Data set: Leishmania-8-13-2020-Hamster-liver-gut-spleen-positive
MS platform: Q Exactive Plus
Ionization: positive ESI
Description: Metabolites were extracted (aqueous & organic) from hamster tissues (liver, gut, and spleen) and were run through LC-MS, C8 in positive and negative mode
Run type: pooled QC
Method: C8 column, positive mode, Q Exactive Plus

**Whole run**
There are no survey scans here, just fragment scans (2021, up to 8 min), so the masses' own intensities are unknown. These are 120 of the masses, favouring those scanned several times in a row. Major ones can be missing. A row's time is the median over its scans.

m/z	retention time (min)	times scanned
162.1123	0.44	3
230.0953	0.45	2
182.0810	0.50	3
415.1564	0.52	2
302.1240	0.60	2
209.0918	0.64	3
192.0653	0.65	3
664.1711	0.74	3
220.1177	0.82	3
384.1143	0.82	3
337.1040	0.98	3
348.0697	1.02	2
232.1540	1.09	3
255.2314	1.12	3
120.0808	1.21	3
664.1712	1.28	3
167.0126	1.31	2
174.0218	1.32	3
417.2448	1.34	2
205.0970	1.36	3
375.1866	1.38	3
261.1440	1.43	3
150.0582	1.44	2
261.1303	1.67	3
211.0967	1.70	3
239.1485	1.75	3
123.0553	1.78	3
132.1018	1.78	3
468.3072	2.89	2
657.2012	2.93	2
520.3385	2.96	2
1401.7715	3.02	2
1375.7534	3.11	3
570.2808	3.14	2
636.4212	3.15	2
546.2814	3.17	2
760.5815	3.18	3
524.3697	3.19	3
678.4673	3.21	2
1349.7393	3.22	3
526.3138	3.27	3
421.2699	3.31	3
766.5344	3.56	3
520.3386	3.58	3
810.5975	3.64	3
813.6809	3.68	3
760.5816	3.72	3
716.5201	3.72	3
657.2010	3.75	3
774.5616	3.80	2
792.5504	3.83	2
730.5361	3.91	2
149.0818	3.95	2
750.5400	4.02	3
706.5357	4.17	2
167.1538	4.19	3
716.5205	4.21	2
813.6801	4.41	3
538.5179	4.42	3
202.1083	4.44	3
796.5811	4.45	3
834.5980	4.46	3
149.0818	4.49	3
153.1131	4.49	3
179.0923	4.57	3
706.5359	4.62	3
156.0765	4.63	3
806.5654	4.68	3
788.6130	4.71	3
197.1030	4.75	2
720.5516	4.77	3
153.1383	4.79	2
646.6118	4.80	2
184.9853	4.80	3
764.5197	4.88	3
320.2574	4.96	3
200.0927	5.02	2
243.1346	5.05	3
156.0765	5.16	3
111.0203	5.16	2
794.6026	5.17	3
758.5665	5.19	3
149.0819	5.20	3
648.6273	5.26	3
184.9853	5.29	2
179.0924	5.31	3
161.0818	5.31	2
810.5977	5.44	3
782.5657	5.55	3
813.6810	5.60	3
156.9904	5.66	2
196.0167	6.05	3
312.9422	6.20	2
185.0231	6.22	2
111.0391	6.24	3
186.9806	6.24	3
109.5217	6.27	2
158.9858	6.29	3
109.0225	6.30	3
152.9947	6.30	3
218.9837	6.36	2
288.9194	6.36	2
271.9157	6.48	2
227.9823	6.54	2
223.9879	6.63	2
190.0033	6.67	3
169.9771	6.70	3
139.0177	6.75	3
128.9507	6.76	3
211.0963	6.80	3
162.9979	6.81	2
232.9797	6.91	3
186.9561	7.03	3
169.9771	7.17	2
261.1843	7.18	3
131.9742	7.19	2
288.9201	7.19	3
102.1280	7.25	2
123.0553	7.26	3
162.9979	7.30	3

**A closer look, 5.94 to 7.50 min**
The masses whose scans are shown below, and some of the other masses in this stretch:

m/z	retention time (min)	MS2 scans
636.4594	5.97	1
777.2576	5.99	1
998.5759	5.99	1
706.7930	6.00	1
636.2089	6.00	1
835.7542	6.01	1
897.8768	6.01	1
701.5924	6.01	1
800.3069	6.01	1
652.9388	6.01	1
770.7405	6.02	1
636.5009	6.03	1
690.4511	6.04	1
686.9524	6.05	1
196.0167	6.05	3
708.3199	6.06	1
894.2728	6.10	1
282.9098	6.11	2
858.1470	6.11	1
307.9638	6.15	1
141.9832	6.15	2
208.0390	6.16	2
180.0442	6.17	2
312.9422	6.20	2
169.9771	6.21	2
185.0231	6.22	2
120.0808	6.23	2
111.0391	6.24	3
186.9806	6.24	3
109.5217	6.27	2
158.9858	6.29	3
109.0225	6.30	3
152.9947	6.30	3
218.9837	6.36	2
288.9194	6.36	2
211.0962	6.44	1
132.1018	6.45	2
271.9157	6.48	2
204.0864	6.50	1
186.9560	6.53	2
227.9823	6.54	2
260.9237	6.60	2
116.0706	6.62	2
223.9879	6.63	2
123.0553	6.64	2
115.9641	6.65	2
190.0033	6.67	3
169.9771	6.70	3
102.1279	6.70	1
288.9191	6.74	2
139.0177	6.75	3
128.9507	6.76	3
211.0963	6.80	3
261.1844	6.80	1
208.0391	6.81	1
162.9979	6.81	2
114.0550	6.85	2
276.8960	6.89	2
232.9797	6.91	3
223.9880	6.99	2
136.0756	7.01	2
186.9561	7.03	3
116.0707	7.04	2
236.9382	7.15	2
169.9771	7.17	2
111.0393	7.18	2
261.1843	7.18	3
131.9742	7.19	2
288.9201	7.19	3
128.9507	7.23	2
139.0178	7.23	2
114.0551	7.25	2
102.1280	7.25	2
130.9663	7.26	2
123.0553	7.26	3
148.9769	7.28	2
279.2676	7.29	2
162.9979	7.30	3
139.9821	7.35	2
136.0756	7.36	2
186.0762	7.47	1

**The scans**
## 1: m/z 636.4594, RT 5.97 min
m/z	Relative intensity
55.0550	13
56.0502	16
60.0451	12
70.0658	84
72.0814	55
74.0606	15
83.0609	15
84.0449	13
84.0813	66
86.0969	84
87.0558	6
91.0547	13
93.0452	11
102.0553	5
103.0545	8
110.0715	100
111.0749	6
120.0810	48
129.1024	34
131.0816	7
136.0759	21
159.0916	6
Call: Fragments with one fitting formula: 159.0916 C10H11N2+, 131.0816 C5H11N2O2+, 120.0810 C8H10N+, 110.0715 C5H8N3+, 103.0545 C8H7+, 102.0553 C4H8NO2+, 93.0452 C5H5N2+, 91.0547 C7H7+, 87.0558 C3H7N2O+, 86.0969 C5H12N+, 84.0813 C5H10N+, 84.0449 C4H6NO+, 83.0609 C4H7N2+, 74.0606 C3H8NO+, 72.0814 C4H10N+, 70.0658 C4H8N+, 60.0451 C2H6NO+, 56.0502 C3H6N+, 55.0550 C4H7+. Commonly read as 120.0810 (phenylalanine immonium), 110.0715 (histidine immonium), 86.0969 (leucine or isoleucine immonium), though other structures fit.

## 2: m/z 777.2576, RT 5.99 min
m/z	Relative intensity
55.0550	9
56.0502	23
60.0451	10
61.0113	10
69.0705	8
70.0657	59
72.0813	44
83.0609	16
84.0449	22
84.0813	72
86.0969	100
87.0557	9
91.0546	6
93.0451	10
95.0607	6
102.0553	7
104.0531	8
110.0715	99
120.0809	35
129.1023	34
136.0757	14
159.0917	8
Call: Fragments with one fitting formula: 159.0917 C10H11N2+, 120.0809 C8H10N+, 110.0715 C5H8N3+, 102.0553 C4H8NO2+, 95.0607 C5H7N2+, 93.0451 C5H5N2+, 91.0546 C7H7+, 87.0557 C3H7N2O+, 86.0969 C5H12N+, 84.0813 C5H10N+, 84.0449 C4H6NO+, 83.0609 C4H7N2+, 72.0813 C4H10N+, 70.0657 C4H8N+, 69.0705 C5H9+, 60.0451 C2H6NO+, 56.0502 C3H6N+, 55.0550 C4H7+. Commonly read as 120.0809 (phenylalanine immonium), 110.0715 (histidine immonium), 86.0969 (leucine or isoleucine immonium), though other structures fit.

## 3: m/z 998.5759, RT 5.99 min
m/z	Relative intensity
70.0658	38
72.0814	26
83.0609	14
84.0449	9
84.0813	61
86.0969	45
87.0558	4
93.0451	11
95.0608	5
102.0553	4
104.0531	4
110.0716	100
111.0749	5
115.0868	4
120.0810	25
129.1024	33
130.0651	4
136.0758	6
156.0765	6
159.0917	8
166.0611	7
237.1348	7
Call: Fragments with one fitting formula: 159.0917 C10H11N2+, 156.0765 C6H10N3O2+, 120.0810 C8H10N+, 110.0716 C5H8N3+, 95.0608 C5H7N2+, 93.0451 C5H5N2+, 86.0969 C5H12N+, 84.0813 C5H10N+, 84.0449 C4H6NO+, 83.0609 C4H7N2+, 72.0814 C4H10N+, 70.0658 C4H8N+. Commonly read as 120.0810 (phenylalanine immonium), 110.0716 (histidine immonium), 86.0969 (leucine or isoleucine immonium), though other structures fit.

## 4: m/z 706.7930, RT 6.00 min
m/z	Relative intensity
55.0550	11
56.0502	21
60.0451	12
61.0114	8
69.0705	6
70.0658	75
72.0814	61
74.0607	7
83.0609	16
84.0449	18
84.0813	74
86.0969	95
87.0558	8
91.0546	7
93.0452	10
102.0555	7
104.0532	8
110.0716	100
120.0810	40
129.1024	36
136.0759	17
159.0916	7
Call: Fragments with one fitting formula: 159.0916 C10H11N2+, 120.0810 C8H10N+, 110.0716 C5H8N3+, 102.0555 C4H8NO2+, 93.0452 C5H5N2+, 91.0546 C7H7+, 87.0558 C3H7N2O+, 86.0969 C5H12N+, 84.0813 C5H10N+, 84.0449 C4H6NO+, 83.0609 C4H7N2+, 74.0607 C3H8NO+, 72.0814 C4H10N+, 70.0658 C4H8N+, 69.0705 C5H9+, 60.0451 C2H6NO+, 56.0502 C3H6N+, 55.0550 C4H7+. Commonly read as 120.0810 (phenylalanine immonium), 110.0716 (histidine immonium), 84.0813 (lysine or pipecolate immonium), though other structures fit.

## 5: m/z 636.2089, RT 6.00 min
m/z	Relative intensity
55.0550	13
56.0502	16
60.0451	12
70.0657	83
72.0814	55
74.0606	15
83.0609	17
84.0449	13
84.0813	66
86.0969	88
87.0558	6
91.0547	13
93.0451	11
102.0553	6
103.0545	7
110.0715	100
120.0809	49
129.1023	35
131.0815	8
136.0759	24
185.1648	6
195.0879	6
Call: Fragments with one fitting formula: 131.0815 C5H11N2O2+, 120.0809 C8H10N+, 110.0715 C5H8N3+, 103.0545 C8H7+, 102.0553 C4H8NO2+, 93.0451 C5H5N2+, 91.0547 C7H7+, 87.0558 C3H7N2O+, 86.0969 C5H12N+, 84.0813 C5H10N+, 84.0449 C4H6NO+, 83.0609 C4H7N2+, 74.0606 C3H8NO+, 72.0814 C4H10N+, 70.0657 C4H8N+, 60.0451 C2H6NO+, 56.0502 C3H6N+, 55.0550 C4H7+. Commonly read as 120.0809 (phenylalanine immonium), 110.0715 (histidine immonium), 86.0969 (leucine or isoleucine immonium), though other structures fit.

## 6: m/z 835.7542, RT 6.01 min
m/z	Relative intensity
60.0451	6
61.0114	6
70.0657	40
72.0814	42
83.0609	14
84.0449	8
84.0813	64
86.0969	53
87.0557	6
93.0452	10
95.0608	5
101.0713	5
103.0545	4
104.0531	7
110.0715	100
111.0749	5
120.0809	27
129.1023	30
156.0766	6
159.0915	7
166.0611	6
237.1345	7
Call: Fragments with one fitting formula: 159.0915 C10H11N2+, 156.0766 C6H10N3O2+, 120.0809 C8H10N+, 110.0715 C5H8N3+, 93.0452 C5H5N2+, 87.0557 C3H7N2O+, 86.0969 C5H12N+, 84.0813 C5H10N+, 84.0449 C4H6NO+, 83.0609 C4H7N2+, 72.0814 C4H10N+, 70.0657 C4H8N+, 60.0451 C2H6NO+. Commonly read as 120.0809 (phenylalanine immonium), 110.0715 (histidine immonium), 86.0969 (leucine or isoleucine immonium), though other structures fit.

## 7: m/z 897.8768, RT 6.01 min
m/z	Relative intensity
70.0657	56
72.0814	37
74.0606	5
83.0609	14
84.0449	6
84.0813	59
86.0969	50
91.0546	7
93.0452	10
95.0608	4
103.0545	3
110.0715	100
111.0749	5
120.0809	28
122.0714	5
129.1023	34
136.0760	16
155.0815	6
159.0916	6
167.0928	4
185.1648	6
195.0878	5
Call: Fragments with one fitting formula: 159.0916 C10H11N2+, 120.0809 C8H10N+, 110.0715 C5H8N3+, 93.0452 C5H5N2+, 91.0546 C7H7+, 86.0969 C5H12N+, 84.0813 C5H10N+, 84.0449 C4H6NO+, 83.0609 C4H7N2+, 74.0606 C3H8NO+, 72.0814 C4H10N+, 70.0657 C4H8N+. Commonly read as 120.0809 (phenylalanine immonium), 110.0715 (histidine immonium), 86.0969 (leucine or isoleucine immonium), though other structures fit.

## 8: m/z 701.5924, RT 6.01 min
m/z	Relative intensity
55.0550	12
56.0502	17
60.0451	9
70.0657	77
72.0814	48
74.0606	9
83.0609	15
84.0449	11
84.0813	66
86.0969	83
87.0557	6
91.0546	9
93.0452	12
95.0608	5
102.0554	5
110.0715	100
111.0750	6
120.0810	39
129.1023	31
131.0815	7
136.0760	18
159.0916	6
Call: Fragments with one fitting formula: 159.0916 C10H11N2+, 131.0815 C5H11N2O2+, 120.0810 C8H10N+, 110.0715 C5H8N3+, 102.0554 C4H8NO2+, 95.0608 C5H7N2+, 93.0452 C5H5N2+, 91.0546 C7H7+, 87.0557 C3H7N2O+, 86.0969 C5H12N+, 84.0813 C5H10N+, 84.0449 C4H6NO+, 83.0609 C4H7N2+, 74.0606 C3H8NO+, 72.0814 C4H10N+, 70.0657 C4H8N+, 60.0451 C2H6NO+, 56.0502 C3H6N+, 55.0550 C4H7+. Commonly read as 120.0810 (phenylalanine immonium), 110.0715 (histidine immonium), 86.0969 (leucine or isoleucine immonium), though other structures fit.

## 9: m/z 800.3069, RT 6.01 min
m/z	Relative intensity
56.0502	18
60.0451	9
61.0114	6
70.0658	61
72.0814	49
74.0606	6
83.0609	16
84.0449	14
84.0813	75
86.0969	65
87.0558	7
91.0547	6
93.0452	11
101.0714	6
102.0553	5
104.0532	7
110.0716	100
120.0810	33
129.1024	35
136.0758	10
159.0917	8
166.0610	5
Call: Fragments with one fitting formula: 159.0917 C10H11N2+, 120.0810 C8H10N+, 110.0716 C5H8N3+, 102.0553 C4H8NO2+, 101.0714 C4H9N2O+, 93.0452 C5H5N2+, 91.0547 C7H7+, 87.0558 C3H7N2O+, 86.0969 C5H12N+, 84.0813 C5H10N+, 84.0449 C4H6NO+, 83.0609 C4H7N2+, 74.0606 C3H8NO+, 72.0814 C4H10N+, 70.0658 C4H8N+, 60.0451 C2H6NO+, 56.0502 C3H6N+. Commonly read as 120.0810 (phenylalanine immonium), 110.0716 (histidine immonium), 86.0969 (leucine or isoleucine immonium), though other structures fit.

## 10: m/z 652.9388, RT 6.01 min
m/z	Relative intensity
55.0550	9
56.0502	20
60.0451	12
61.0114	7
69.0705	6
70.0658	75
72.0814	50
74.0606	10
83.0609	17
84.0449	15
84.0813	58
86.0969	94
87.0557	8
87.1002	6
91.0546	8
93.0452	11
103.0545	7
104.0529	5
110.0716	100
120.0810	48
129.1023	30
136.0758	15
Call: Fragments with one fitting formula: 120.0810 C8H10N+, 110.0716 C5H8N3+, 103.0545 C8H7+, 93.0452 C5H5N2+, 91.0546 C7H7+, 87.0557 C3H7N2O+, 86.0969 C5H12N+, 84.0813 C5H10N+, 84.0449 C4H6NO+, 83.0609 C4H7N2+, 74.0606 C3H8NO+, 72.0814 C4H10N+, 70.0658 C4H8N+, 69.0705 C5H9+, 60.0451 C2H6NO+, 56.0502 C3H6N+, 55.0550 C4H7+. Commonly read as 120.0810 (phenylalanine immonium), 110.0716 (histidine immonium), 86.0969 (leucine or isoleucine immonium), though other structures fit.

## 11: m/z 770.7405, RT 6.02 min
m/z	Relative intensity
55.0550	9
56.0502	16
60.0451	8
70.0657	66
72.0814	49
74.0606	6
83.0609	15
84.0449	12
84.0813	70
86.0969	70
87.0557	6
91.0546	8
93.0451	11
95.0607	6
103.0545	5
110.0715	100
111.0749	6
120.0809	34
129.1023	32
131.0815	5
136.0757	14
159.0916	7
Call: Fragments with one fitting formula: 159.0916 C10H11N2+, 120.0809 C8H10N+, 110.0715 C5H8N3+, 103.0545 C8H7+, 95.0607 C5H7N2+, 93.0451 C5H5N2+, 91.0546 C7H7+, 87.0557 C3H7N2O+, 86.0969 C5H12N+, 84.0813 C5H10N+, 84.0449 C4H6NO+, 83.0609 C4H7N2+, 74.0606 C3H8NO+, 72.0814 C4H10N+, 70.0657 C4H8N+, 60.0451 C2H6NO+, 56.0502 C3H6N+, 55.0550 C4H7+. Commonly read as 120.0809 (phenylalanine immonium), 110.0715 (histidine immonium), 86.0969 (leucine or isoleucine immonium), though other structures fit.

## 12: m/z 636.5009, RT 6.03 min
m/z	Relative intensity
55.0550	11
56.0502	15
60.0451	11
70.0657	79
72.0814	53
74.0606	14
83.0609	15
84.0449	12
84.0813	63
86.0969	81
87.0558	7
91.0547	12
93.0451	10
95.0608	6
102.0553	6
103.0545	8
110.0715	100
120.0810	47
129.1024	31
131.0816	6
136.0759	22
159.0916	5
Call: Fragments with one fitting formula: 159.0916 C10H11N2+, 131.0816 C5H11N2O2+, 120.0810 C8H10N+, 110.0715 C5H8N3+, 103.0545 C8H7+, 102.0553 C4H8NO2+, 95.0608 C5H7N2+, 93.0451 C5H5N2+, 91.0547 C7H7+, 87.0558 C3H7N2O+, 86.0969 C5H12N+, 84.0813 C5H10N+, 84.0449 C4H6NO+, 83.0609 C4H7N2+, 74.0606 C3H8NO+, 72.0814 C4H10N+, 70.0657 C4H8N+, 60.0451 C2H6NO+, 56.0502 C3H6N+, 55.0550 C4H7+. Commonly read as 120.0810 (phenylalanine immonium), 110.0715 (histidine immonium), 86.0969 (leucine or isoleucine immonium), though other structures fit.

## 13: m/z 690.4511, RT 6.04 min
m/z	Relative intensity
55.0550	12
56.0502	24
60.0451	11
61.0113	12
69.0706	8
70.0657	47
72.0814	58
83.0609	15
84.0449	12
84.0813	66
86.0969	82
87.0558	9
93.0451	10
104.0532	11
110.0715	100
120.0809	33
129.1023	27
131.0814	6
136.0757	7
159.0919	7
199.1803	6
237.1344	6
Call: Fragments with one fitting formula: 159.0919 C10H11N2+, 131.0814 C5H11N2O2+, 120.0809 C8H10N+, 110.0715 C5H8N3+, 93.0451 C5H5N2+, 87.0558 C3H7N2O+, 86.0969 C5H12N+, 84.0813 C5H10N+, 84.0449 C4H6NO+, 83.0609 C4H7N2+, 72.0814 C4H10N+, 70.0657 C4H8N+, 69.0706 C5H9+, 60.0451 C2H6NO+, 56.0502 C3H6N+, 55.0550 C4H7+. Commonly read as 120.0809 (phenylalanine immonium), 110.0715 (histidine immonium), 86.0969 (leucine or isoleucine immonium), though other structures fit.

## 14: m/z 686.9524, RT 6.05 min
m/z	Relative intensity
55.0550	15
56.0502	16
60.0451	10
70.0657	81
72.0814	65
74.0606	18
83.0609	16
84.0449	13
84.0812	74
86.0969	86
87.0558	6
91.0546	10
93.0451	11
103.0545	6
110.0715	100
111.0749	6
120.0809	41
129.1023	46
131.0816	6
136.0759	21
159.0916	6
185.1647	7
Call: Fragments with one fitting formula: 159.0916 C10H11N2+, 131.0816 C5H11N2O2+, 120.0809 C8H10N+, 110.0715 C5H8N3+, 103.0545 C8H7+, 93.0451 C5H5N2+, 91.0546 C7H7+, 87.0558 C3H7N2O+, 86.0969 C5H12N+, 84.0812 C5H10N+, 84.0449 C4H6NO+, 83.0609 C4H7N2+, 74.0606 C3H8NO+, 72.0814 C4H10N+, 70.0657 C4H8N+, 60.0451 C2H6NO+, 56.0502 C3H6N+, 55.0550 C4H7+. Commonly read as 120.0809 (phenylalanine immonium), 110.0715 (histidine immonium), 86.0969 (leucine or isoleucine immonium), though other structures fit.

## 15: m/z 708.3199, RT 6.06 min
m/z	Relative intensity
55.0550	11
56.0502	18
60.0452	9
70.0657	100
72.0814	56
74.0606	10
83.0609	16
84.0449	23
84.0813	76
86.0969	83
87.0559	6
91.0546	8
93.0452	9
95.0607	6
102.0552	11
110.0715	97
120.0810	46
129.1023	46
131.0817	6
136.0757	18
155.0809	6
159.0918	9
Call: Fragments with one fitting formula: 159.0918 C10H11N2+, 131.0817 C5H11N2O2+, 120.0810 C8H10N+, 110.0715 C5H8N3+, 102.0552 C4H8NO2+, 95.0607 C5H7N2+, 93.0452 C5H5N2+, 91.0546 C7H7+, 87.0559 C3H7N2O+, 86.0969 C5H12N+, 84.0813 C5H10N+, 84.0449 C4H6NO+, 83.0609 C4H7N2+, 74.0606 C3H8NO+, 72.0814 C4H10N+, 70.0657 C4H8N+, 60.0452 C2H6NO+, 56.0502 C3H6N+, 55.0550 C4H7+. Commonly read as 120.0810 (phenylalanine immonium), 110.0715 (histidine immonium), 86.0969 (leucine or isoleucine immonium), though other structures fit.

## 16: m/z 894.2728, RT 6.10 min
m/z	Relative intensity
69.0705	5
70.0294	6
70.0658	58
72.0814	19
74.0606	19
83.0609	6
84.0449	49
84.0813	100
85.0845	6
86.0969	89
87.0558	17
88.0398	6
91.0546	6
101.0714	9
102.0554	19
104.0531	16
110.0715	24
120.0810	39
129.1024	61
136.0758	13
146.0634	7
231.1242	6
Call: Fragments with one fitting formula: 120.0810 C8H10N+, 110.0715 C5H8N3+, 102.0554 C4H8NO2+, 101.0714 C4H9N2O+, 91.0546 C7H7+, 88.0398 C3H6NO2+, 87.0558 C3H7N2O+, 86.0969 C5H12N+, 84.0813 C5H10N+, 84.0449 C4H6NO+, 83.0609 C4H7N2+, 74.0606 C3H8NO+, 72.0814 C4H10N+, 70.0658 C4H8N+, 70.0294 C3H4NO+, 69.0705 C5H9+. Commonly read as 120.0810 (phenylalanine immonium), 110.0715 (histidine immonium), 86.0969 (leucine or isoleucine immonium), though other structures fit.

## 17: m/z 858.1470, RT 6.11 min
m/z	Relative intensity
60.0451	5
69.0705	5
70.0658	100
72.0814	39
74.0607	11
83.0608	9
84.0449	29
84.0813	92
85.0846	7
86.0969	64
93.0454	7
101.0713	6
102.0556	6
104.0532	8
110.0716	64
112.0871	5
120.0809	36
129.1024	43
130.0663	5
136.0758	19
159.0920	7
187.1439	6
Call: Fragments with one fitting formula: 159.0920 C10H11N2+, 130.0663 C9H8N+, 120.0809 C8H10N+, 112.0871 C5H10N3+, 110.0716 C5H8N3+, 102.0556 C4H8NO2+, 101.0713 C4H9N2O+, 93.0454 C5H5N2+, 86.0969 C5H12N+, 84.0813 C5H10N+, 84.0449 C4H6NO+, 83.0608 C4H7N2+, 74.0607 C3H8NO+, 72.0814 C4H10N+, 70.0658 C4H8N+, 69.0705 C5H9+, 60.0451 C2H6NO+. Commonly read as 120.0809 (phenylalanine immonium), 110.0716 (histidine immonium), 86.0969 (leucine or isoleucine immonium), though other structures fit.

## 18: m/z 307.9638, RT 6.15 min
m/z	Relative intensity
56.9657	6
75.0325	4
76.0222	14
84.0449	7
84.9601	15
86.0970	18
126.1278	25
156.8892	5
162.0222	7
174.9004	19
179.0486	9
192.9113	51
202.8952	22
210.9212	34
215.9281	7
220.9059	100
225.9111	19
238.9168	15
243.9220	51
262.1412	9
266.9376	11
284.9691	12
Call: Reads as inorganic or metal-containing ion. Confidence 0.80.

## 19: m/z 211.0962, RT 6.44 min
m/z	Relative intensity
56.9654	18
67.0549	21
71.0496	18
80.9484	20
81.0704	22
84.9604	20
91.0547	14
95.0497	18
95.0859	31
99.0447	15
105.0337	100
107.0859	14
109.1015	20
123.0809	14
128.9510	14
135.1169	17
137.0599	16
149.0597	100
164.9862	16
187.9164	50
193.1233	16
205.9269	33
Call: Composition C11H15O4+; not identified further. Confidence 0.97.
Peak assignments:
  67.0549 C5H7+
  71.0496 C4H7O+
  81.0704 C6H9+
  91.0547 C7H7+
  95.0497 C6H7O+
  95.0859 C7H11+
  99.0447 C5H7O2+
  105.0337 C7H5O+
  107.0859 C8H11+
  109.1015 C8H13+
  123.0809 C8H11O+ (C3H4O3 lost)
  137.0599 C8H9O2+ (C3H6O2 lost)
  149.0597 C9H9O2+ (C2H6O2 lost)
Chance of each structure for C11H14O4 [M+H]+:
  2-(2-Hydroxyethoxy)ethyl benzoate, O=C(OCCOCCO)c1ccccc1 (40%)
  C=CC1CCC2OC(=O)CC(=O)OC2C1 (4%)
  dimethyl non-2-en-4-ynedioate, COC(=O)C=CC#CCCCC(=O)OC (3%)
  other (53%)

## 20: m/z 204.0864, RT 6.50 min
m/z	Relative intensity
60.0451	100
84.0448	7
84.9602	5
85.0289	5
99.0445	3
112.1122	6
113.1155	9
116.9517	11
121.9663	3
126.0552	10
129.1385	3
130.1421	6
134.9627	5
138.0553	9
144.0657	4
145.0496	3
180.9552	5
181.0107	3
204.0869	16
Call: Composition C8H14NO5+; not identified further. Confidence 0.99.
Peak assignments:
  60.0451 C2H6NO+
  84.0448 C4H6NO+
  85.0289 C4H5O2+
  126.0552 C6H8NO2+ (C2H6O3 lost)
  138.0553 C7H8NO2+
  144.0657 C6H10NO3+ (C2H4O2 lost)
  204.0869 C8H14NO5+ (precursor)
Chance of each structure:
  N-Acetyl-glucopyranosylamine, CC(=O)NC1OC(CO)C(O)C(O)C1O as [M+H-H2O]+ (8%)
  CC1=NC2C(O1)OC(CO)C(O)C2O as [M+H]+ (3%)
  CC(=O)NC1C2OCC(O2)C(O)C1O as [M+H]+ (3%)
  other (86%)

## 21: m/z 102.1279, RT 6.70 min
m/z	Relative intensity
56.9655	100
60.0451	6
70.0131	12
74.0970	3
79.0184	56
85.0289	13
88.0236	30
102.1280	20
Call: Best ion formula, uncertain: C6H16N+. This scan alone may not settle the call. Some main peaks are unassigned, so the spectrum may be mixed.

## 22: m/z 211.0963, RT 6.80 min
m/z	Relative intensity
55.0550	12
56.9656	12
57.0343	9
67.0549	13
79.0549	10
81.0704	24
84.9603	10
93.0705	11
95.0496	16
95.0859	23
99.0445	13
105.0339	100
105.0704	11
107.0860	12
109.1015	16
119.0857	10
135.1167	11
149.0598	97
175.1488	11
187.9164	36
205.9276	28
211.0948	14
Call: C11H15O4+; most likely C11H14O4 as [M+H]+. No structure assigned. Confidence 0.99. Class: Benzene and substituted derivatives.
Peak assignments:
  55.0550 C4H7+
  57.0343 C3H5O+
  67.0549 C5H7+
  79.0549 C6H7+
  81.0704 C6H9+
  93.0705 C7H9+
  95.0496 C6H7O+
  95.0859 C7H11+
  99.0445 C5H7O2+
  105.0339 C7H5O+
  105.0704 C8H9+
  107.0860 C8H11+
  109.1015 C8H13+
  119.0857 C9H11+ (C2H4O4 lost)
  149.0598 C9H9O2+ (C2H6O2 lost)
  211.0948 C11H15O4+ (precursor)
Chance of each structure for C11H14O4 [M+H]+:
  2-(2-Hydroxyethoxy)ethyl benzoate, O=C(OCCOCCO)c1ccccc1 (43%)
  other (57%)

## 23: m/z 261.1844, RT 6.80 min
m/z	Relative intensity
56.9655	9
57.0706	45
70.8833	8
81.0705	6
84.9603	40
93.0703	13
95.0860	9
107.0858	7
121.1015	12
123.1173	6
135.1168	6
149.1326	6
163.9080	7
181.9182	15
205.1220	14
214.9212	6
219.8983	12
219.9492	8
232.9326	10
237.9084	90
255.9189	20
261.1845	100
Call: Composition C17H25O2+; not identified further. This scan alone may not settle the call.

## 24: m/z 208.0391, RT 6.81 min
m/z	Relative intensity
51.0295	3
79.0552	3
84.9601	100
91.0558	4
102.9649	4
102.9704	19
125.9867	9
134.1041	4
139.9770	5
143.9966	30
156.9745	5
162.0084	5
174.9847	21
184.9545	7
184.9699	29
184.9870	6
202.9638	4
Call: Reads as calcium adduct ion (CaC7H10N3O2+). Confidence 0.66.

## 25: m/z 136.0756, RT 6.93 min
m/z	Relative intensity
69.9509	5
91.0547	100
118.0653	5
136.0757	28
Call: Composition C8H10NO+; not identified further. Confidence 1.00. Class: Benzene and substituted derivatives.
Peak assignments:
  91.0547 C7H7+ (CH3NO lost)
  118.0653 C8H8N+ (H2O lost)
  136.0757 C8H10NO+ (precursor)

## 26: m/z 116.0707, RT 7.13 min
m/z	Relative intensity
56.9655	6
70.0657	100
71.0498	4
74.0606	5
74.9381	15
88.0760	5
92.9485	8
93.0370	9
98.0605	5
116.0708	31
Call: C5H10NO2+; most likely C5H9NO2 as [M+H]+. No structure assigned. Confidence 0.92.
Peak assignments:
  70.0657 C4H8N+ (CH2O2 lost)
  74.0606 C3H8NO+ (C2H2O lost)
  88.0760 C4H10NO+ (CO lost)
  98.0605 C5H8NO+ (H2O lost)
  116.0708 C5H10NO2+ (precursor)
Chance of each structure for C5H9NO2 [M+H]+:
  Proline, O=C(O)C1CCCN1 (47%)
  other (53%)

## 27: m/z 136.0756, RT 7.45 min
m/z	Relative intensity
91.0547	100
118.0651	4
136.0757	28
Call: Composition C8H10NO+; not identified further. Confidence 1.00. Class: Benzene and substituted derivatives.
Peak assignments:
  91.0547 C7H7+ (CH3NO lost)
  118.0651 C8H8N+ (H2O lost)
  136.0757 C8H10NO+ (precursor)

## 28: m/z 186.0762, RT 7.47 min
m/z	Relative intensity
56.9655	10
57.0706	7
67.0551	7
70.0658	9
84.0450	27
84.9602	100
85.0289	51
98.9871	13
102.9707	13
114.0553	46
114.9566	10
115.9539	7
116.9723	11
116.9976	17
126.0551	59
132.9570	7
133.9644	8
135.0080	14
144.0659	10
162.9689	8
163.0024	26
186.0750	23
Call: Best ion formula, uncertain: C8H12NO4+. This ion alone may not settle the call.

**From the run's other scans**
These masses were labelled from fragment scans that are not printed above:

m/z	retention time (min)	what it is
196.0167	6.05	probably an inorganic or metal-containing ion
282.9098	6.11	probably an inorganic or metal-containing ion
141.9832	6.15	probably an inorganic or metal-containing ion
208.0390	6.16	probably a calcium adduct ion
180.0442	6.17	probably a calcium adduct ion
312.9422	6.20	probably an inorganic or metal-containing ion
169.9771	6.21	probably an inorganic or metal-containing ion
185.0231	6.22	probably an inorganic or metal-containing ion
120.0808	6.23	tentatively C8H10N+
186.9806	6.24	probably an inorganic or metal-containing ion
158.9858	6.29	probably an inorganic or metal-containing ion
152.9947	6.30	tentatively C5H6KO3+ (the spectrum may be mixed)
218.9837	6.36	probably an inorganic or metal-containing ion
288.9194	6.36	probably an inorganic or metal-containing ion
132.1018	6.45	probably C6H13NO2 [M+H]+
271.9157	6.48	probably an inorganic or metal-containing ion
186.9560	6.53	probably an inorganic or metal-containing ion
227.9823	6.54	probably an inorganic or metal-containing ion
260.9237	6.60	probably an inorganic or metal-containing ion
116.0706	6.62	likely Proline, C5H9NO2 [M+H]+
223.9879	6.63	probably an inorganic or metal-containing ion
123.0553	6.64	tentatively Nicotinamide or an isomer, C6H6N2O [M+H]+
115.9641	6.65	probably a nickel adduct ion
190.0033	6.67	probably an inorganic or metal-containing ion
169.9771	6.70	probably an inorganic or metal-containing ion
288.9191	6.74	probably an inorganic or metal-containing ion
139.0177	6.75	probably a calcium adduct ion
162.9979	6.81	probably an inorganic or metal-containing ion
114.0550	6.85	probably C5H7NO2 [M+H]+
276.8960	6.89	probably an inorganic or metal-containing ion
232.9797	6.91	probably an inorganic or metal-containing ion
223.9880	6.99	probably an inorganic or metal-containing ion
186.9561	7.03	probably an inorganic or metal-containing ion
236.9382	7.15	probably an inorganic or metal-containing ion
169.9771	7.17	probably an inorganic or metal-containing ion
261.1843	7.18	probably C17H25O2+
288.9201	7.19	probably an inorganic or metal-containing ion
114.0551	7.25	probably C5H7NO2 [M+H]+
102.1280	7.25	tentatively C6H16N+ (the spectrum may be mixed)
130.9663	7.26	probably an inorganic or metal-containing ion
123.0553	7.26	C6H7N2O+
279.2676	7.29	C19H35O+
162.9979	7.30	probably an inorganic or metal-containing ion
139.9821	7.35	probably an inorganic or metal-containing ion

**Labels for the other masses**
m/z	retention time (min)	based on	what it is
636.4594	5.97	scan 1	unassigned
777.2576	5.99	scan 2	unassigned
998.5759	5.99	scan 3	unassigned
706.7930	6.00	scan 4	unassigned
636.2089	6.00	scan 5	unassigned
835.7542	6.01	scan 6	unassigned
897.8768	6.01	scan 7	unassigned
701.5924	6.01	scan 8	unassigned
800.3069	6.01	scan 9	unassigned
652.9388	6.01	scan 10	unassigned
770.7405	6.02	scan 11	unassigned
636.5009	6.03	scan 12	unassigned
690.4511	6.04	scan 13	unassigned
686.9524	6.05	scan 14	unassigned
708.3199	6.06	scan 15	unassigned
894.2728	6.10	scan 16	unassigned
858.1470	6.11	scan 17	unassigned
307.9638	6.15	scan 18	probably an inorganic or metal-containing ion
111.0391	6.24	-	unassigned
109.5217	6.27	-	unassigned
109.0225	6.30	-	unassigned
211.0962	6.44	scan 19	C11H15O4+
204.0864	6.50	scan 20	C8H14NO5+
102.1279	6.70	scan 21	tentatively C6H16N+ (the spectrum may be mixed)
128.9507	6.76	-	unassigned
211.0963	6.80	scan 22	probably C11H14O4 [M+H]+
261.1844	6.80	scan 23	probably C17H25O2+
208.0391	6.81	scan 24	probably a calcium adduct ion
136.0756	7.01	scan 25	C8H10NO+
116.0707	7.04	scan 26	probably C5H9NO2 [M+H]+
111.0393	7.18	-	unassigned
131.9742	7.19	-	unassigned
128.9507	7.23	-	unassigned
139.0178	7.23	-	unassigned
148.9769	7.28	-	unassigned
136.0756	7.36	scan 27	C8H10NO+
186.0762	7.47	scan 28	tentatively C8H12NO4+